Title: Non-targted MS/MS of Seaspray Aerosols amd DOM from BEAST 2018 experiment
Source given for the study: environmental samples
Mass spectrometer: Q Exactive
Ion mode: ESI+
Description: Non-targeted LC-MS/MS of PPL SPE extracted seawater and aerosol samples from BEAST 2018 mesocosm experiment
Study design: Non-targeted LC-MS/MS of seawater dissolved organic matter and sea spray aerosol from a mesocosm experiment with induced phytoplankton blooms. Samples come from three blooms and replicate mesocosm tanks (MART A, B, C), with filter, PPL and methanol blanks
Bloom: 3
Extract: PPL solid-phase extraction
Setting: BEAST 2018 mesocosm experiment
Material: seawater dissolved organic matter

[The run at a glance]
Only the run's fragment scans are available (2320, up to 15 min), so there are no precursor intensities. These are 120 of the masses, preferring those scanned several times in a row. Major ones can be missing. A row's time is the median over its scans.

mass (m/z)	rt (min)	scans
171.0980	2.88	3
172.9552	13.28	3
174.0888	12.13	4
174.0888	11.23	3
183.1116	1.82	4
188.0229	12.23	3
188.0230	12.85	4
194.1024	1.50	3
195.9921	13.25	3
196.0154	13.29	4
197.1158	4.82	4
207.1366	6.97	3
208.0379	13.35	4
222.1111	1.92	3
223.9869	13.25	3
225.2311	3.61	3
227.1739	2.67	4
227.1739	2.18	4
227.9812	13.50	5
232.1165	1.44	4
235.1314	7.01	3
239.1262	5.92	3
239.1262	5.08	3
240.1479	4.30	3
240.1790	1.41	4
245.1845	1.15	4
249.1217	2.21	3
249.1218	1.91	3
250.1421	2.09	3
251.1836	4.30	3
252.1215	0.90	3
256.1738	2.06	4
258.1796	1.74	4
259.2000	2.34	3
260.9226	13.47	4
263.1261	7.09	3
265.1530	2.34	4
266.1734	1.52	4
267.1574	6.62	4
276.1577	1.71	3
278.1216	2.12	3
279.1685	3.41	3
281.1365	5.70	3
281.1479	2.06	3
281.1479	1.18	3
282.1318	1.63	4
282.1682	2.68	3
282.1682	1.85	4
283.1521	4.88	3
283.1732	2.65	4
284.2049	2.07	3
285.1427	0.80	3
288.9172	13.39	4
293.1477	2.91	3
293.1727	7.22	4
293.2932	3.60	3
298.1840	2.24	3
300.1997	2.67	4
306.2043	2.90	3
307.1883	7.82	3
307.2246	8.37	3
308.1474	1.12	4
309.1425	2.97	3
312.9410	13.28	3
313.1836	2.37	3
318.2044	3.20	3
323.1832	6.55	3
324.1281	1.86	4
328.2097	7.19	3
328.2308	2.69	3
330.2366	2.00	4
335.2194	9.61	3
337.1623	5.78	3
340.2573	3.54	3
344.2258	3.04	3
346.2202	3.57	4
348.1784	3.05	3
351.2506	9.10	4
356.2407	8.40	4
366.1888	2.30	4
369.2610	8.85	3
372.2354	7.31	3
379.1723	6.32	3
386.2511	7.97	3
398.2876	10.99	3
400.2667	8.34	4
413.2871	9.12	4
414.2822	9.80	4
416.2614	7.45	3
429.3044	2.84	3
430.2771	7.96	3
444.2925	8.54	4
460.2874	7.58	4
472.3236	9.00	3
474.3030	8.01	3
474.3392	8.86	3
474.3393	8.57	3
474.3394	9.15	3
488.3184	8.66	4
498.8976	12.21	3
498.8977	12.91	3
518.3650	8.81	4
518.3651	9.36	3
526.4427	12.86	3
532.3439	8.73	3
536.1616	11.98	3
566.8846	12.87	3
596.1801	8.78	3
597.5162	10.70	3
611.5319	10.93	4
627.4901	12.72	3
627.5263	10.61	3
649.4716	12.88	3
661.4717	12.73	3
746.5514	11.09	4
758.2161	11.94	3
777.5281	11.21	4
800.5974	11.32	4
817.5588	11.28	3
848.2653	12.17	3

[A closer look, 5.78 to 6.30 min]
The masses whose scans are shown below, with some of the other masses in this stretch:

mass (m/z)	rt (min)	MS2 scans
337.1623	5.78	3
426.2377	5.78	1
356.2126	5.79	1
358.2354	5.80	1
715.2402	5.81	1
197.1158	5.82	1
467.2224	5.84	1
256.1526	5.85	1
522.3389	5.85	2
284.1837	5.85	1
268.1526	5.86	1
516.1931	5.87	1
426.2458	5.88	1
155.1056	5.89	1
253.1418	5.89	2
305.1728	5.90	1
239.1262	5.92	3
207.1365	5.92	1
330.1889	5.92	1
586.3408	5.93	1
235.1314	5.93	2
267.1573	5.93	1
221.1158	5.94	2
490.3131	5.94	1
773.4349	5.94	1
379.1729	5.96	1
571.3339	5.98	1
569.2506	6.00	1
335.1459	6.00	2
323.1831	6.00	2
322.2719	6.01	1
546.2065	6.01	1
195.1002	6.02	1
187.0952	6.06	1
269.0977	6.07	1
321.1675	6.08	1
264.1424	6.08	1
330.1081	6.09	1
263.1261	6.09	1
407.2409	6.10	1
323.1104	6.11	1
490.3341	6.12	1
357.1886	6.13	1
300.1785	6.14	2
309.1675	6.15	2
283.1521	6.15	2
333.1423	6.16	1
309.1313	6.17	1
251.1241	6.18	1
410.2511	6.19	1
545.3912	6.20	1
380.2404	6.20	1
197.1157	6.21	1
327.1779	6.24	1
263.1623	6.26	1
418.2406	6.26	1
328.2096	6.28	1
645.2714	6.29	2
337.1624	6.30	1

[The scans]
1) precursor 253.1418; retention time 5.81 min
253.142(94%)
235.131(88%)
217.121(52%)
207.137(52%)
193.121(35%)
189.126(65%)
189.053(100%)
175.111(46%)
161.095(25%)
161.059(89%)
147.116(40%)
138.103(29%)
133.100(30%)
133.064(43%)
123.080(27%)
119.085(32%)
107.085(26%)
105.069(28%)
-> Likely formula C14H20O4 ([M+H]+, ion C14H21O4+).
Peak assignments:
  105.069: C8H9+ (loss of C6H12O4)
  107.085: C8H11+ (loss of C6H10O4)
  119.085: C9H11+ (loss of C5H10O4)
  123.080: C8H11O+ (loss of C6H10O3)
  133.064: C9H9O+ (loss of C5H12O3)
  133.100: C10H13+ (loss of C4H8O4)
  147.116: C11H15+ (loss of C3H6O4)
  161.095: C11H13O+ (loss of C3H8O3)
  175.111: C12H15O+ (loss of C2H6O3)
  189.126: C13H17O+ (loss of CH2O2 + H2O)
  193.121: C12H17O2+ (loss of C2H4O2)
  207.137: C13H19O2+ (loss of CH2O2)
  217.121: C14H17O2+ (loss of 2 H2O)
  235.131: C14H19O3+ (loss of H2O)
  253.142: C14H21O4+ (precursor)

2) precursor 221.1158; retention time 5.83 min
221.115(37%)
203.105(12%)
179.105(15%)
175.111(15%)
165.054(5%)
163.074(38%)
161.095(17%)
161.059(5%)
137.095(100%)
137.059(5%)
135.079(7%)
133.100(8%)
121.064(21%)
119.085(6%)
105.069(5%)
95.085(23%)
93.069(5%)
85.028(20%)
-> Ion formula C13H17O3+; adduct and structure open.
Peak assignments:
  85.028: C4H5O2+ (loss of C9H12O)
  93.069: C7H9+ (loss of C6H8O3)
  95.085: C7H11+ (loss of C6H6O3)
  105.069: C8H9+ (loss of C5H8O3)
  119.085: C9H11+ (loss of C4H6O3)
  121.064: C8H9O+ (loss of C5H8O2)
  133.100: C10H13+ (loss of C3H4O3)
  135.079: C9H11O+ (loss of C4H6O2)
  137.059: C8H9O2+ (loss of C5H8O)
  137.095: C9H13O+ (loss of C4H4O2)
  161.059: C10H9O2+ (loss of C3H8O)
  161.095: C11H13O+ (loss of C2H4O2)
  163.074: C10H11O2+ (loss of C3H6O)
  165.054: C9H9O3+ (loss of C4H8)
  175.111: C12H15O+ (loss of CH2O2)
  179.105: C11H15O2+ (loss of C2H2O)
  203.105: C13H15O2+ (loss of H2O)
  221.115: C13H17O3+ (precursor)

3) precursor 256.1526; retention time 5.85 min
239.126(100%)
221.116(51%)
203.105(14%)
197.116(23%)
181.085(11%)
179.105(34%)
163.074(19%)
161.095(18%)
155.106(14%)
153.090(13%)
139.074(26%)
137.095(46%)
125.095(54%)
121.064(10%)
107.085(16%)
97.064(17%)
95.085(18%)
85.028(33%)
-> Likely formula C13H18O4 ([M+NH4]+, ion C13H22NO4+).
Peak assignments:
  85.028: C4H5O2+ (loss of C9H17NO2)
  95.085: C7H11+ (loss of C6H11NO4)
  97.064: C6H9O+ (loss of C7H13NO3)
  107.085: C8H11+ (loss of C5H11NO4)
  121.064: C8H9O+ (loss of C5H13NO3)
  125.095: C8H13O+ (loss of C5H9NO3)
  137.095: C9H13O+ (loss of C4H9NO3)
  139.074: C8H11O2+ (loss of C5H11NO2)
  153.090: C9H13O2+ (loss of C4H9NO2)
  155.106: C9H15O2+ (loss of C4H7NO2)
  161.095: C11H13O+
  163.074: C10H11O2+
  179.105: C11H15O2+ (loss of C2H7NO2)
  181.085: C10H13O3+ (loss of C3H9NO)
  197.116: C11H17O3+ (loss of C2H5NO)
  203.105: C13H15O2+ (loss of 2 H2O + NH3)
  221.116: C13H17O3+ (loss of H2O + NH3)
  239.126: C13H19O4+ (loss of NH3)

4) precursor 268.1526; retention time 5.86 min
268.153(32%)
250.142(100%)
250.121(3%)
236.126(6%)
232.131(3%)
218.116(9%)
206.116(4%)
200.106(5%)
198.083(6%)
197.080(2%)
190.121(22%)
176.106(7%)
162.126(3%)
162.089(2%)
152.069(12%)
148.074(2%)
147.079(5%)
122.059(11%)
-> Likely formula C14H21NO4 ([M+H]+, ion C14H22NO4+).
Peak assignments:
  122.059: C7H8NO+ (loss of C7H14O3)
  147.079: C10H11O+ (loss of C4H11NO3)
  152.069: C8H10NO2+ (loss of C6H12O2)
  176.106: C11H14NO+ (loss of C3H8O3)
  190.121: C12H16NO+ (loss of C2H6O3)
  200.106: C13H14NO+
  218.116: C13H16NO2+
  236.126: C13H18NO3+ (loss of CH4O)
  250.142: C14H20NO3+ (loss of H2O)
  268.153: C14H22NO4+ (precursor)

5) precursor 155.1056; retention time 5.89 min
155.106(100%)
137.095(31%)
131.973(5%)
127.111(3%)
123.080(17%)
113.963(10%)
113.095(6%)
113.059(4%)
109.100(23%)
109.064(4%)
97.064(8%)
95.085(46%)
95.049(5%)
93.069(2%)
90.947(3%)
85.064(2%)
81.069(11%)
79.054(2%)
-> Ion formula C9H15O2+; adduct and structure open.
Peak assignments:
  79.054: C6H7+ (loss of C3H8O2)
  81.069: C6H9+ (loss of C3H6O2)
  85.064: C5H9O+ (loss of C4H6O)
  93.069: C7H9+ (loss of C2H6O2)
  95.049: C6H7O+ (loss of C3H8O)
  95.085: C7H11+ (loss of C2H4O2)
  97.064: C6H9O+ (loss of C3H6O)
  109.064: C7H9O+ (loss of C2H6O)
  109.100: C8H13+ (loss of CH2O2)
  113.059: C6H9O2+ (loss of C3H6)
  113.095: C7H13O+ (loss of C2H2O)
  123.080: C8H11O+ (loss of CH4O)
  127.111: C8H15O+ (loss of CO)
  137.095: C9H13O+ (loss of H2O)
  155.106: C9H15O2+ (precursor)

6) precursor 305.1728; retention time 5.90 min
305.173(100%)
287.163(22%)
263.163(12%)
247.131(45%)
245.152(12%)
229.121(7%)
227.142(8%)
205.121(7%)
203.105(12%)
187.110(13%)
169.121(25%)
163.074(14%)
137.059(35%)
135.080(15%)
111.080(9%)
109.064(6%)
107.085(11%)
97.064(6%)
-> Ion formula C18H25O4+; adduct and structure open.
Peak assignments:
  97.064: C6H9O+
  107.085: C8H11+ (loss of C10H14O4)
  109.064: C7H9O+ (loss of C11H16O3)
  111.080: C7H11O+ (loss of C11H14O3)
  135.080: C9H11O+ (loss of C9H14O3)
  137.059: C8H9O2+ (loss of C10H16O2)
  163.074: C10H11O2+ (loss of C8H14O2)
  169.121: C10H17O2+ (loss of C8H8O2)
  187.110: C13H15O+ (loss of C5H10O3)
  203.105: C13H15O2+ (loss of C5H10O2)
  205.121: C13H17O2+ (loss of C5H8O2)
  227.142: C16H19O+ (loss of C2H6O3)
  229.121: C15H17O2+ (loss of C3H8O2)
  245.152: C16H21O2+ (loss of C2H4O2)
  247.131: C15H19O3+ (loss of C3H6O)
  263.163: C16H23O3+ (loss of C2H2O)
  287.163: C18H23O3+ (loss of H2O)
  305.173: C18H25O4+ (precursor)

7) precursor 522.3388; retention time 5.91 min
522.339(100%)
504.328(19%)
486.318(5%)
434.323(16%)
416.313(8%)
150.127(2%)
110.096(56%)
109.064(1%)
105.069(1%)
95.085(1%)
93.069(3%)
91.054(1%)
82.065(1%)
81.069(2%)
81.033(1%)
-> Ion formula C29H48NO7+; adduct and structure open.
Peak assignments:
  93.069: C7H9+
  110.096: C7H12N+
  416.313: C26H42NO3+ (loss of C3H6O4)
  434.323: C26H44NO4+ (loss of C3H4O3)
  486.318: C29H44NO5+ (loss of 2 H2O)
  504.328: C29H46NO6+ (loss of H2O)
  522.339: C29H48NO7+ (precursor)

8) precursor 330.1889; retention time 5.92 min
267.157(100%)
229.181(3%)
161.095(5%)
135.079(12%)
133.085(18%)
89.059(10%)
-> Ion formula C16H28NO6+; adduct and structure open.
Peak assignments:
  89.059: C4H9O2+
  133.085: C6H13O3+ (loss of C10H15NO3)
  135.079: C9H11O+ (loss of C7H17NO5)
  161.095: C11H13O+
  267.157: C15H23O4+ (loss of CH5NO2)

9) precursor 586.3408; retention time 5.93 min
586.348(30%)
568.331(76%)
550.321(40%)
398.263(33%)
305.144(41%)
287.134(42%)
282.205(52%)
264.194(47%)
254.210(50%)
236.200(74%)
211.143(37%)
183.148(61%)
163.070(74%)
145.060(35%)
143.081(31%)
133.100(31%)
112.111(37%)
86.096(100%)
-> Likely formula C27H47N5O9 ([M+H]+, ion C27H48N5O9+).
Peak assignments:
  86.096: C5H12N+
  112.111: C7H14N+
  133.100: C10H13+
  143.081: C6H11N2O2+
  145.060: C5H9N2O3+
  163.070: C5H11N2O4+
  183.148: C10H19N2O+
  211.143: C11H19N2O2+
  236.200: C15H26NO+
  254.210: C15H28NO2+
  264.194: C16H26NO2+
  282.205: C16H28NO3+
  287.134: C11H19N4O5+
  305.144: C11H21N4O6+
  398.263: C20H36N3O5+ (loss of C7H12N2O4)
  550.321: C27H44N5O7+ (loss of 2 H2O)
  568.331: C27H46N5O8+ (loss of H2O)
  586.348: C27H48N5O9+ (precursor)

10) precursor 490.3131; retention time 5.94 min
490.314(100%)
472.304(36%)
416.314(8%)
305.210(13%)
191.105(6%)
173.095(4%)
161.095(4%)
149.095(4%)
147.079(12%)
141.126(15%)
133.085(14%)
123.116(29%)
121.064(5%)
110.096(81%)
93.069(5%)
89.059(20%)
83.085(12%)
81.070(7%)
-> Best ion formula, uncertain: C28H44NO6+.
Peak assignments:
  81.070: C6H9+
  83.085: C6H11+
  93.069: C7H9+
  110.096: C7H12N+
  121.064: C8H9O+
  123.116: C9H15+
  141.126: C9H17O+
  147.079: C10H11O+
  149.095: C10H13O+
  161.095: C11H13O+
  173.095: C12H13O+
  191.105: C12H15O2+
  305.210: C19H29O3+ (loss of C9H15NO3)
  416.314: C26H42NO3+ (loss of C2H2O3)
  472.304: C28H42NO5+ (loss of H2O)
  490.314: C28H44NO6+ (precursor)

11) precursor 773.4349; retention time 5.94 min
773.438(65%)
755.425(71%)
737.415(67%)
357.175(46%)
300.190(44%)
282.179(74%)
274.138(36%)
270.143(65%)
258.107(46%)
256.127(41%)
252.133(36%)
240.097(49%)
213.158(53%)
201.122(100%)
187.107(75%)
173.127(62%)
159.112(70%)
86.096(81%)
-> Ion formula C34H61N8O12+; adduct and structure open.
Peak assignments:
  86.096: C5H12N+
  159.112: C7H15N2O2+
  173.127: C8H17N2O2+
  187.107: C8H15N2O3+
  201.122: C9H17N2O3+
  213.158: C11H21N2O2+
  240.097: C10H14N3O4+
  252.133: C12H18N3O3+
  256.127: C11H18N3O4+
  258.107: C10H16N3O5+
  270.143: C12H20N3O4+
  282.179: C14H24N3O3+
  300.190: C14H26N3O4+
  357.175: C15H25N4O6+
  737.415: C34H57N8O10+ (loss of 2 H2O)
  755.425: C34H59N8O11+ (loss of H2O)
  773.438: C34H61N8O12+ (precursor)

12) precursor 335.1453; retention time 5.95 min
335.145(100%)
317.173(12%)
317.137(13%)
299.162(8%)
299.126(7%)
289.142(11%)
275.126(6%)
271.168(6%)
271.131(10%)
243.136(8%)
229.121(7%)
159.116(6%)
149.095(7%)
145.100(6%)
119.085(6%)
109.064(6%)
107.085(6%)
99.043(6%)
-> Likely formula C18H22O6 ([M+H]+, ion C18H23O6+).
Peak assignments:
  99.043: C5H7O2+
  107.085: C8H11+
  109.064: C7H9O+
  119.085: C9H11+
  145.100: C11H13+ (loss of C7H10O6)
  149.095: C10H13O+ (loss of C8H10O5)
  159.116: C12H15+ (loss of C6H8O6)
  229.121: C15H17O2+ (loss of C3H6O4)
  243.136: C16H19O2+ (loss of C2H4O4)
  271.131: C17H19O3+ (loss of CH2O2 + H2O)
  275.126: C16H19O4+ (loss of C2H4O2)
  289.142: C17H21O4+ (loss of CH2O2)
  299.126: C18H19O4+ (loss of 2 H2O)
  317.137: C18H21O5+ (loss of H2O)
  335.145: C18H23O6+ (precursor)

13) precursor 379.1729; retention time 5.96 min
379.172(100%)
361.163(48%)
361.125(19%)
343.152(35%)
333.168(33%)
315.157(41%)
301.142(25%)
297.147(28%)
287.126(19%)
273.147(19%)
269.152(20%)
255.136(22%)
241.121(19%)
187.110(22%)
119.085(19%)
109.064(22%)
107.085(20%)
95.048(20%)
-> Likely formula C20H26O7 ([M+H]+, ion C20H27O7+).
Peak assignments:
  95.048: C6H7O+
  107.085: C8H11+
  109.064: C7H9O+
  119.085: C9H11+
  187.110: C13H15O+ (loss of C7H12O6)
  241.121: C16H17O2+ (loss of C4H10O5)
  255.136: C17H19O2+ (loss of C3H8O5)
  269.152: C18H21O2+ (loss of C2H6O5)
  273.147: C17H21O3+ (loss of C3H6O4)
  287.126: C17H19O4+ (loss of C3H8O3)
  297.147: C19H21O3+
  301.142: C18H21O4+ (loss of C2H6O3)
  315.157: C19H23O4+ (loss of CH2O2 + H2O)
  333.168: C19H25O5+ (loss of CH2O2)
  343.152: C20H23O5+ (loss of 2 H2O)
  361.163: C20H25O6+ (loss of H2O)
  379.172: C20H27O7+ (precursor)

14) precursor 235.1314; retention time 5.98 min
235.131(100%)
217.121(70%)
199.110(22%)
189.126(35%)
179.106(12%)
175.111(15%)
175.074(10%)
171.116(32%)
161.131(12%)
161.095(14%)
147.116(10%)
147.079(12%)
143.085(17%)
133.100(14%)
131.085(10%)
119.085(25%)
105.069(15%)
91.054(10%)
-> Comes out with scan 1, and the two masses fit one molecule, C14H20O4, as [M+H]+ there and [M+H-H2O]+ here. That would make the ion C14H19O3+.
Peak assignments:
  91.054: C7H7+ (loss of C7H12O3)
  105.069: C8H9+ (loss of C6H10O3)
  119.085: C9H11+ (loss of C5H8O3)
  131.085: C10H11+ (loss of C4H8O3)
  133.100: C10H13+ (loss of C4H6O3)
  143.085: C11H11+ (loss of C3H8O3)
  147.079: C10H11O+ (loss of C4H8O2)
  147.116: C11H15+ (loss of C3H4O3)
  161.095: C11H13O+ (loss of C3H6O2)
  161.131: C12H17+ (loss of C2H2O3)
  171.116: C13H15+ (loss of CH2O2 + H2O)
  175.074: C11H11O2+ (loss of C3H8O)
  175.111: C12H15O+ (loss of C2H4O2)
  189.126: C13H17O+ (loss of CH2O2)
  199.110: C14H15O+ (loss of 2 H2O)
  217.121: C14H17O2+ (loss of H2O)
  235.131: C14H19O3+ (precursor)

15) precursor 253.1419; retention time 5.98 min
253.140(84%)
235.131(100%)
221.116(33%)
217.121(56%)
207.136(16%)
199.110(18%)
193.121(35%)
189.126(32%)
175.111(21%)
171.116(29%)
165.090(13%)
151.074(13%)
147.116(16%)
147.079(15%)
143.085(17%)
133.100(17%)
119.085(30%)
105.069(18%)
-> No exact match. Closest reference: 14-Hydroxy-Parthenolide, C=C1C(=O)OC2C1CCC(CO)=CCCC1(C)OC21 ([M+H]+ 265.1434), shifted by -12.0000 (-C). (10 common, 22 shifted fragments) So [M+H]+ of C14H20O4. The formula is firmer than the structure.
Peak assignments:
  105.069: C8H9+ (loss of C6H12O4)
  119.085: C9H11+ (loss of C5H10O4)
  133.100: C10H13+ (loss of C4H8O4)
  143.085: C11H11+
  147.079: C10H11O+ (loss of C4H10O3)
  147.116: C11H15+ (loss of C3H6O4)
  165.090: C10H13O2+ (loss of C4H8O2)
  171.116: C13H15+
  175.111: C12H15O+ (loss of C2H6O3)
  189.126: C13H17O+ (loss of CH2O2 + H2O)
  193.121: C12H17O2+ (loss of C2H4O2)
  199.110: C14H15O+ (loss of 3 H2O)
  207.136: C13H19O2+ (loss of CH2O2)
  217.121: C14H17O2+ (loss of 2 H2O)
  235.131: C14H19O3+ (loss of H2O)
  253.140: C14H21O4+ (precursor)

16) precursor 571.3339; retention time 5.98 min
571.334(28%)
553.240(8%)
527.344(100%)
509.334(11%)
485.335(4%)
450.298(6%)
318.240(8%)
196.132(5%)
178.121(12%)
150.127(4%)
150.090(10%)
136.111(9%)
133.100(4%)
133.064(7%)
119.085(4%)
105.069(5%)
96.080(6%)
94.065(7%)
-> Likely formula C32H46N2O7 ([M+H]+, ion C32H47N2O7+).
Peak assignments:
  94.065: C6H8N+
  96.080: C6H10N+
  105.069: C8H9+
  119.085: C9H11+
  133.064: C9H9O+
  133.100: C10H13+
  136.111: C9H14N+
  150.090: C9H12NO+
  150.127: C10H16N+
  178.121: C11H16NO+
  196.132: C11H18NO2+
  318.240: C20H32NO2+
  450.298: C29H40NO3+ (loss of C3H7NO4)
  485.335: C29H45N2O4+ (loss of C3H2O3)
  509.334: C31H45N2O4+ (loss of CH2O3)
  527.344: C31H47N2O5+ (loss of CO2)
  571.334: C32H47N2O7+ (precursor)

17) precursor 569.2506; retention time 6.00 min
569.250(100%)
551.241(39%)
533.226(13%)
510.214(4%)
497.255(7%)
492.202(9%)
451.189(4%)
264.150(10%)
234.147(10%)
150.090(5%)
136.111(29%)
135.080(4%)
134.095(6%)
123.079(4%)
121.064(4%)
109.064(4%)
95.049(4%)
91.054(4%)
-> Best ion formula, uncertain: C36H33N4O3+.
Peak assignments:
  91.054: C7H7+
  95.049: C6H7O+
  109.064: C7H9O+
  121.064: C8H9O+
  123.079: C8H11O+
  134.095: C9H12N+
  135.080: C9H11O+
  136.111: C9H14N+
  150.090: C9H12NO+
  234.147: C14H20NO2+
  264.150: C19H20O+•
  451.189: C31H23N4+ (loss of C5H10O3)
  497.255: C35H33N2O+ (loss of CN2O2)
  510.214: C34H28N3O2+ (loss of C2H5NO)
  551.241: C36H31N4O2+ (loss of H2O)
  569.250: C36H33N4O3+ (precursor)

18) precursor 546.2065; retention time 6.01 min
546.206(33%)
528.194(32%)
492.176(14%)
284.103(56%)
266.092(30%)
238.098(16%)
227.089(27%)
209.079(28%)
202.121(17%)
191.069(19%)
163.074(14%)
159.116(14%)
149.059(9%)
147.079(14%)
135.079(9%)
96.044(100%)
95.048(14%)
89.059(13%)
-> Mass differences fit 3 H2O to 492.176. Small ions: 159.116 C12H15+, 135.079 C9H11O+, 96.044 C5H6NO+, 95.048 C6H7O+, 89.059 C4H9O2+.

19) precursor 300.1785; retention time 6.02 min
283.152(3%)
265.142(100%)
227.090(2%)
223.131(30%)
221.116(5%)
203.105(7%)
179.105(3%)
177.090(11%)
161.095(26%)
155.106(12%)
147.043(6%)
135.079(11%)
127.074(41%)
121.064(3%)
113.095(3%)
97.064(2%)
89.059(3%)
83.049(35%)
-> Ion formula C15H26NO5+; adduct and structure open.
Peak assignments:
  83.049: C5H7O+
  127.074: C7H11O2+ (loss of C8H15NO3)
  135.079: C9H11O+ (loss of C6H15NO4)
  147.043: C9H7O2+
  155.106: C9H15O2+ (loss of C6H11NO3)
  161.095: C11H13O+
  203.105: C13H15O2+
  221.116: C13H17O3+
  223.131: C13H19O3+ (loss of C2H7NO2)
  265.142: C15H21O4+ (loss of H2O + NH3)

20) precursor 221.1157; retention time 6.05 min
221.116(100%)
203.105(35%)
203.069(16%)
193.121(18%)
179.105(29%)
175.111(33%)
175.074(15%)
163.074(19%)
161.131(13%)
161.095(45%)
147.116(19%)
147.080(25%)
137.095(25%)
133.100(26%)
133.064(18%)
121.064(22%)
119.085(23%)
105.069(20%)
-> Ion formula C13H17O3+; adduct and structure open.
Peak assignments:
  105.069: C8H9+ (loss of C5H8O3)
  119.085: C9H11+ (loss of C4H6O3)
  121.064: C8H9O+ (loss of C5H8O2)
  133.064: C9H9O+ (loss of C4H8O2)
  133.100: C10H13+ (loss of C3H4O3)
  137.095: C9H13O+ (loss of C4H4O2)
  147.080: C10H11O+ (loss of C3H6O2)
  147.116: C11H15+ (loss of C2H2O3)
  161.095: C11H13O+ (loss of C2H4O2)
  163.074: C10H11O2+ (loss of C3H6O)
  175.074: C11H11O2+ (loss of C2H6O)
  175.111: C12H15O+ (loss of CH2O2)
  179.105: C11H15O2+ (loss of C2H2O)
  193.121: C12H17O2+ (loss of CO)
  203.105: C13H15O2+ (loss of H2O)
  221.116: C13H17O3+ (precursor)

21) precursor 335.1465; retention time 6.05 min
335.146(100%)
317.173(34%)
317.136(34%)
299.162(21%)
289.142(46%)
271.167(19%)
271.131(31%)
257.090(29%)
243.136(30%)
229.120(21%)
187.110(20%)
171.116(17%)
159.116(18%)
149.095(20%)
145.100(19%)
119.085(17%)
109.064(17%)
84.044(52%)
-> Ion formula C18H23O6+; adduct and structure open.
Peak assignments:
  109.064: C7H9O+
  119.085: C9H11+
  145.100: C11H13+ (loss of C7H10O6)
  149.095: C10H13O+ (loss of C8H10O5)
  159.116: C12H15+ (loss of C6H8O6)
  171.116: C13H15+ (loss of C5H8O6)
  187.110: C13H15O+ (loss of C5H8O5)
  229.120: C15H17O2+ (loss of C3H6O4)
  243.136: C16H19O2+ (loss of C2H4O4)
  271.131: C17H19O3+ (loss of CH2O2 + H2O)
  289.142: C17H21O4+ (loss of CH2O2)
  317.136: C18H21O5+ (loss of H2O)
  335.146: C18H23O6+ (precursor)

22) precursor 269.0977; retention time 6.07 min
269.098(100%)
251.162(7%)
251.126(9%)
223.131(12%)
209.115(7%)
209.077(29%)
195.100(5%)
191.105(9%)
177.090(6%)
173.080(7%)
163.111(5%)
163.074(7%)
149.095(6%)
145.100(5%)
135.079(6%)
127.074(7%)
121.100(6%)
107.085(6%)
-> Best ion formula, uncertain: C11H18NaO6+.
Peak assignments:
  107.085: C8H11+ (loss of C3H7NaO6)
  121.100: C9H13+ (loss of C2H5NaO6)
  127.074: C7H11O2+ (loss of C4H7NaO4)
  135.079: C9H11O+
  149.095: C10H13O+
  163.074: C10H11O2+
  173.080: C8H13O4+ (loss of C3H5NaO2)
  177.090: C11H13O2+
  195.100: C11H15O3+
  209.077: C9H14NaO4+ (loss of C2H4O2)
  269.098: C11H18NaO6+ (precursor)

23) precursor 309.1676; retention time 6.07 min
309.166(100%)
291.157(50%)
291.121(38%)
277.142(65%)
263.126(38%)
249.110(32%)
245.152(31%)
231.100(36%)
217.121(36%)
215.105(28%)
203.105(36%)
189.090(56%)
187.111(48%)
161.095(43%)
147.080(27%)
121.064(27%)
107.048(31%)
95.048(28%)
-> Ion formula C17H25O5+; adduct and structure open.
Peak assignments:
  95.048: C6H7O+
  107.048: C7H7O+
  121.064: C8H9O+ (loss of C9H16O4)
  147.080: C10H11O+ (loss of C7H14O4)
  161.095: C11H13O+ (loss of C6H12O4)
  187.111: C13H15O+ (loss of C4H10O4)
  189.090: C12H13O2+ (loss of C5H12O3)
  203.105: C13H15O2+ (loss of C4H10O3)
  215.105: C14H15O2+
  217.121: C14H17O2+ (loss of C3H8O3)
  231.100: C14H15O3+
  245.152: C16H21O2+ (loss of CH2O2 + H2O)
  249.110: C14H17O4+ (loss of C3H8O)
  263.126: C15H19O4+ (loss of C2H6O)
  277.142: C16H21O4+ (loss of CH4O)
  291.157: C17H23O4+ (loss of H2O)
  309.166: C17H25O5+ (precursor)

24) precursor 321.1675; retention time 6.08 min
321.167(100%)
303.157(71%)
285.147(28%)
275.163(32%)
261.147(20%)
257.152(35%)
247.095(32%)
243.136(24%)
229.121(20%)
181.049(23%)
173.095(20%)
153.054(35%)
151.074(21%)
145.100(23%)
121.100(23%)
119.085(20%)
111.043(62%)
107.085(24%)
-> Ion formula C18H25O5+; adduct and structure open.
Peak assignments:
  107.085: C8H11+
  111.043: C6H7O2+
  119.085: C9H11+
  121.100: C9H13+
  145.100: C11H13+ (loss of C7H12O5)
  151.074: C9H11O2+ (loss of C9H14O3)
  153.054: C8H9O3+ (loss of C10H16O2)
  173.095: C12H13O+ (loss of C6H12O4)
  181.049: C9H9O4+ (loss of C9H16O)
  229.121: C15H17O2+ (loss of C3H8O3)
  243.136: C16H19O2+ (loss of C2H6O3)
  247.095: C14H15O4+ (loss of C4H10O)
  257.152: C17H21O2+ (loss of CH2O2 + H2O)
  261.147: C16H21O3+ (loss of C2H4O2)
  275.163: C17H23O3+ (loss of CH2O2)
  285.147: C18H21O3+ (loss of 2 H2O)
  303.157: C18H23O4+ (loss of H2O)
  321.167: C18H25O5+ (precursor)

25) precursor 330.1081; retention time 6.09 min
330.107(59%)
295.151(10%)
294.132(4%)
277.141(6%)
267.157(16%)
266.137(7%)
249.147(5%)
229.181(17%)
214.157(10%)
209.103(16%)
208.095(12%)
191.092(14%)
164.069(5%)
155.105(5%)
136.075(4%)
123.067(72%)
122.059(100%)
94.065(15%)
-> Candidate ion formulas, none certain: C14H21NO6P+ 0.83. Top candidate: [M+H]+ of C14H20NO6P. If C14H21NO6P+: fragment formulas: 208.095 C11H14NO3+, 164.069 C9H10NO2+, 155.105 C9H15O2+, 136.075 C8H10NO+, 122.059 C7H8NO+, 94.065 C6H8N+.

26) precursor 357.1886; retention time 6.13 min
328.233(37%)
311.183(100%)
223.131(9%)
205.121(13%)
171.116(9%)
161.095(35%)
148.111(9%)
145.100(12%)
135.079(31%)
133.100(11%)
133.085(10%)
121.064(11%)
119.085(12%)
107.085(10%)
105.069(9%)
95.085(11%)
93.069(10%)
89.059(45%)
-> Likely formula C18H28O7 ([M+H]+, ion C18H29O7+).
Peak assignments:
  89.059: C4H9O2+
  93.069: C7H9+
  95.085: C7H11+
  105.069: C8H9+
  107.085: C8H11+
  119.085: C9H11+
  121.064: C8H9O+
  133.085: C6H13O3+
  133.100: C10H13+
  135.079: C9H11O+
  145.100: C11H13+
  161.095: C11H13O+ (loss of C7H16O6)
  171.116: C13H15+
  205.121: C13H17O2+ (loss of C5H12O5)
  223.131: C13H19O3+ (loss of C5H10O4)
  311.183: C17H27O5+ (loss of CH2O2)

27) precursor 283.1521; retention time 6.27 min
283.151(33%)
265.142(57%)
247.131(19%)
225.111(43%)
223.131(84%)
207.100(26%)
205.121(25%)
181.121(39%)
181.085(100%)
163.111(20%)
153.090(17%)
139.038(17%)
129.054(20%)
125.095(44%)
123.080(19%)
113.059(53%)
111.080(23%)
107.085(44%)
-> Ion formula C15H23O5+; adduct and structure open.
Peak assignments:
  107.085: C8H11+ (loss of C7H12O5)
  111.080: C7H11O+ (loss of C8H12O4)
  113.059: C6H9O2+ (loss of C9H14O3)
  123.080: C8H11O+ (loss of C7H12O4)
  125.095: C8H13O+ (loss of C7H10O4)
  129.054: C6H9O3+ (loss of C9H14O2)
  139.038: C7H7O3+ (loss of C8H16O2)
  153.090: C9H13O2+ (loss of C6H10O3)
  163.111: C11H15O+ (loss of C4H8O4)
  181.085: C10H13O3+ (loss of C5H10O2)
  181.121: C11H17O2+ (loss of C4H6O3)
  205.121: C13H17O2+ (loss of C2H6O3)
  207.100: C12H15O3+ (loss of C3H8O2)
  223.131: C13H19O3+ (loss of C2H4O2)
  225.111: C12H17O4+ (loss of C3H6O)
  247.131: C15H19O3+ (loss of 2 H2O)
  265.142: C15H21O4+ (loss of H2O)
  283.151: C15H23O5+ (precursor)

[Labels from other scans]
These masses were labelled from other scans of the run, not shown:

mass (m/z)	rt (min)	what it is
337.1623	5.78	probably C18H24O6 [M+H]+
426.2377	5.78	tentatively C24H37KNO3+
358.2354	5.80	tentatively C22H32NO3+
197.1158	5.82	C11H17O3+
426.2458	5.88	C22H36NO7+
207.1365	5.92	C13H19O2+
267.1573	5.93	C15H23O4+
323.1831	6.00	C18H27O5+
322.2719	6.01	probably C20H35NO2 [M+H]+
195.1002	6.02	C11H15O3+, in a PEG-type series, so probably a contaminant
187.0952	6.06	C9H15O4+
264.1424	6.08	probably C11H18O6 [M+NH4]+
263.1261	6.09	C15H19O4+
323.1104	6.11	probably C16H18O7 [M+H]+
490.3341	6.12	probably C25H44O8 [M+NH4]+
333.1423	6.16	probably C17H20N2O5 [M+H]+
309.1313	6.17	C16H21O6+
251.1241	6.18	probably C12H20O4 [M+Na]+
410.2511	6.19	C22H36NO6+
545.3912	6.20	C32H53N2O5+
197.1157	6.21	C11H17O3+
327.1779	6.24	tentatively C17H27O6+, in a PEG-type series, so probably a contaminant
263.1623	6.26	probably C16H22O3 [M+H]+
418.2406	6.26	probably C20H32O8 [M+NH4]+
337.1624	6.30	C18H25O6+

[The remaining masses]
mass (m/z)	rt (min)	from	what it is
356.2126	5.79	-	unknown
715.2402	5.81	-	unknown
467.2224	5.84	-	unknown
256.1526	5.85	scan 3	probably C13H18O4 [M+NH4]+
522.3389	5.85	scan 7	C29H48NO7+
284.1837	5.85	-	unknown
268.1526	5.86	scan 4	probably C14H21NO4 [M+H]+
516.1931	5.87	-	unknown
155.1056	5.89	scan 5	C9H15O2+
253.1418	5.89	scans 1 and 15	probably C14H20O4 [M+H]+
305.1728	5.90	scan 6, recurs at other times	C18H25O4+ (perhaps background, or a peak's tail)
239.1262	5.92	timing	probably [M+H]+ of the molecule that gives 256.1526 (C13H18O4)
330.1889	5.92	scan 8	C16H28NO6+
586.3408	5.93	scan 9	probably C27H47N5O9 [M+H]+
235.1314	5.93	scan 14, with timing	probably [M+H-H2O]+ of the molecule that gives 253.1418 (C14H20O4)
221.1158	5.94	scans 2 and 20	C13H17O3+
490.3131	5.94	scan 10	tentatively C28H44NO6+
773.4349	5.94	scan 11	C34H61N8O12+
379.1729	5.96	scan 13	probably C20H26O7 [M+H]+
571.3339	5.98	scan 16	probably C32H46N2O7 [M+H]+
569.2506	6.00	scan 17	tentatively C36H33N4O3+
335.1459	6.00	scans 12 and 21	probably C18H22O6 [M+H]+
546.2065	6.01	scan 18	unknown
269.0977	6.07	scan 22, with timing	probably [M+Na]+ of the molecule that gives 264.1424 (C11H18O6)
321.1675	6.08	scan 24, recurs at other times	C18H25O5+ (perhaps background, or a peak's tail)
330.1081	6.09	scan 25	unknown
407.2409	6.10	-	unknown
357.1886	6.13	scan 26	probably C18H28O7 [M+H]+
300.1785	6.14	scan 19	C15H26NO5+
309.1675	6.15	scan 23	C17H25O5+
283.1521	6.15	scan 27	C15H23O5+, in a PEG-type series, so probably a contaminant
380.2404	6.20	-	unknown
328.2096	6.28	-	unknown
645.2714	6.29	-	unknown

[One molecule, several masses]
- At 5.85 min, 2 masses probably come from one molecule, C13H18O4: 256.1526 [M+NH4]+ and 239.1262 [M+H]+.
- At 5.89 min, 2 masses probably come from one molecule, C14H20O4: 253.1418 [M+H]+ and 235.1314 [M+H-H2O]+.
- At 6.08 min, 2 masses probably come from one molecule, C11H18O6: 264.1424 [M+NH4]+ and 269.0977 [M+Na]+.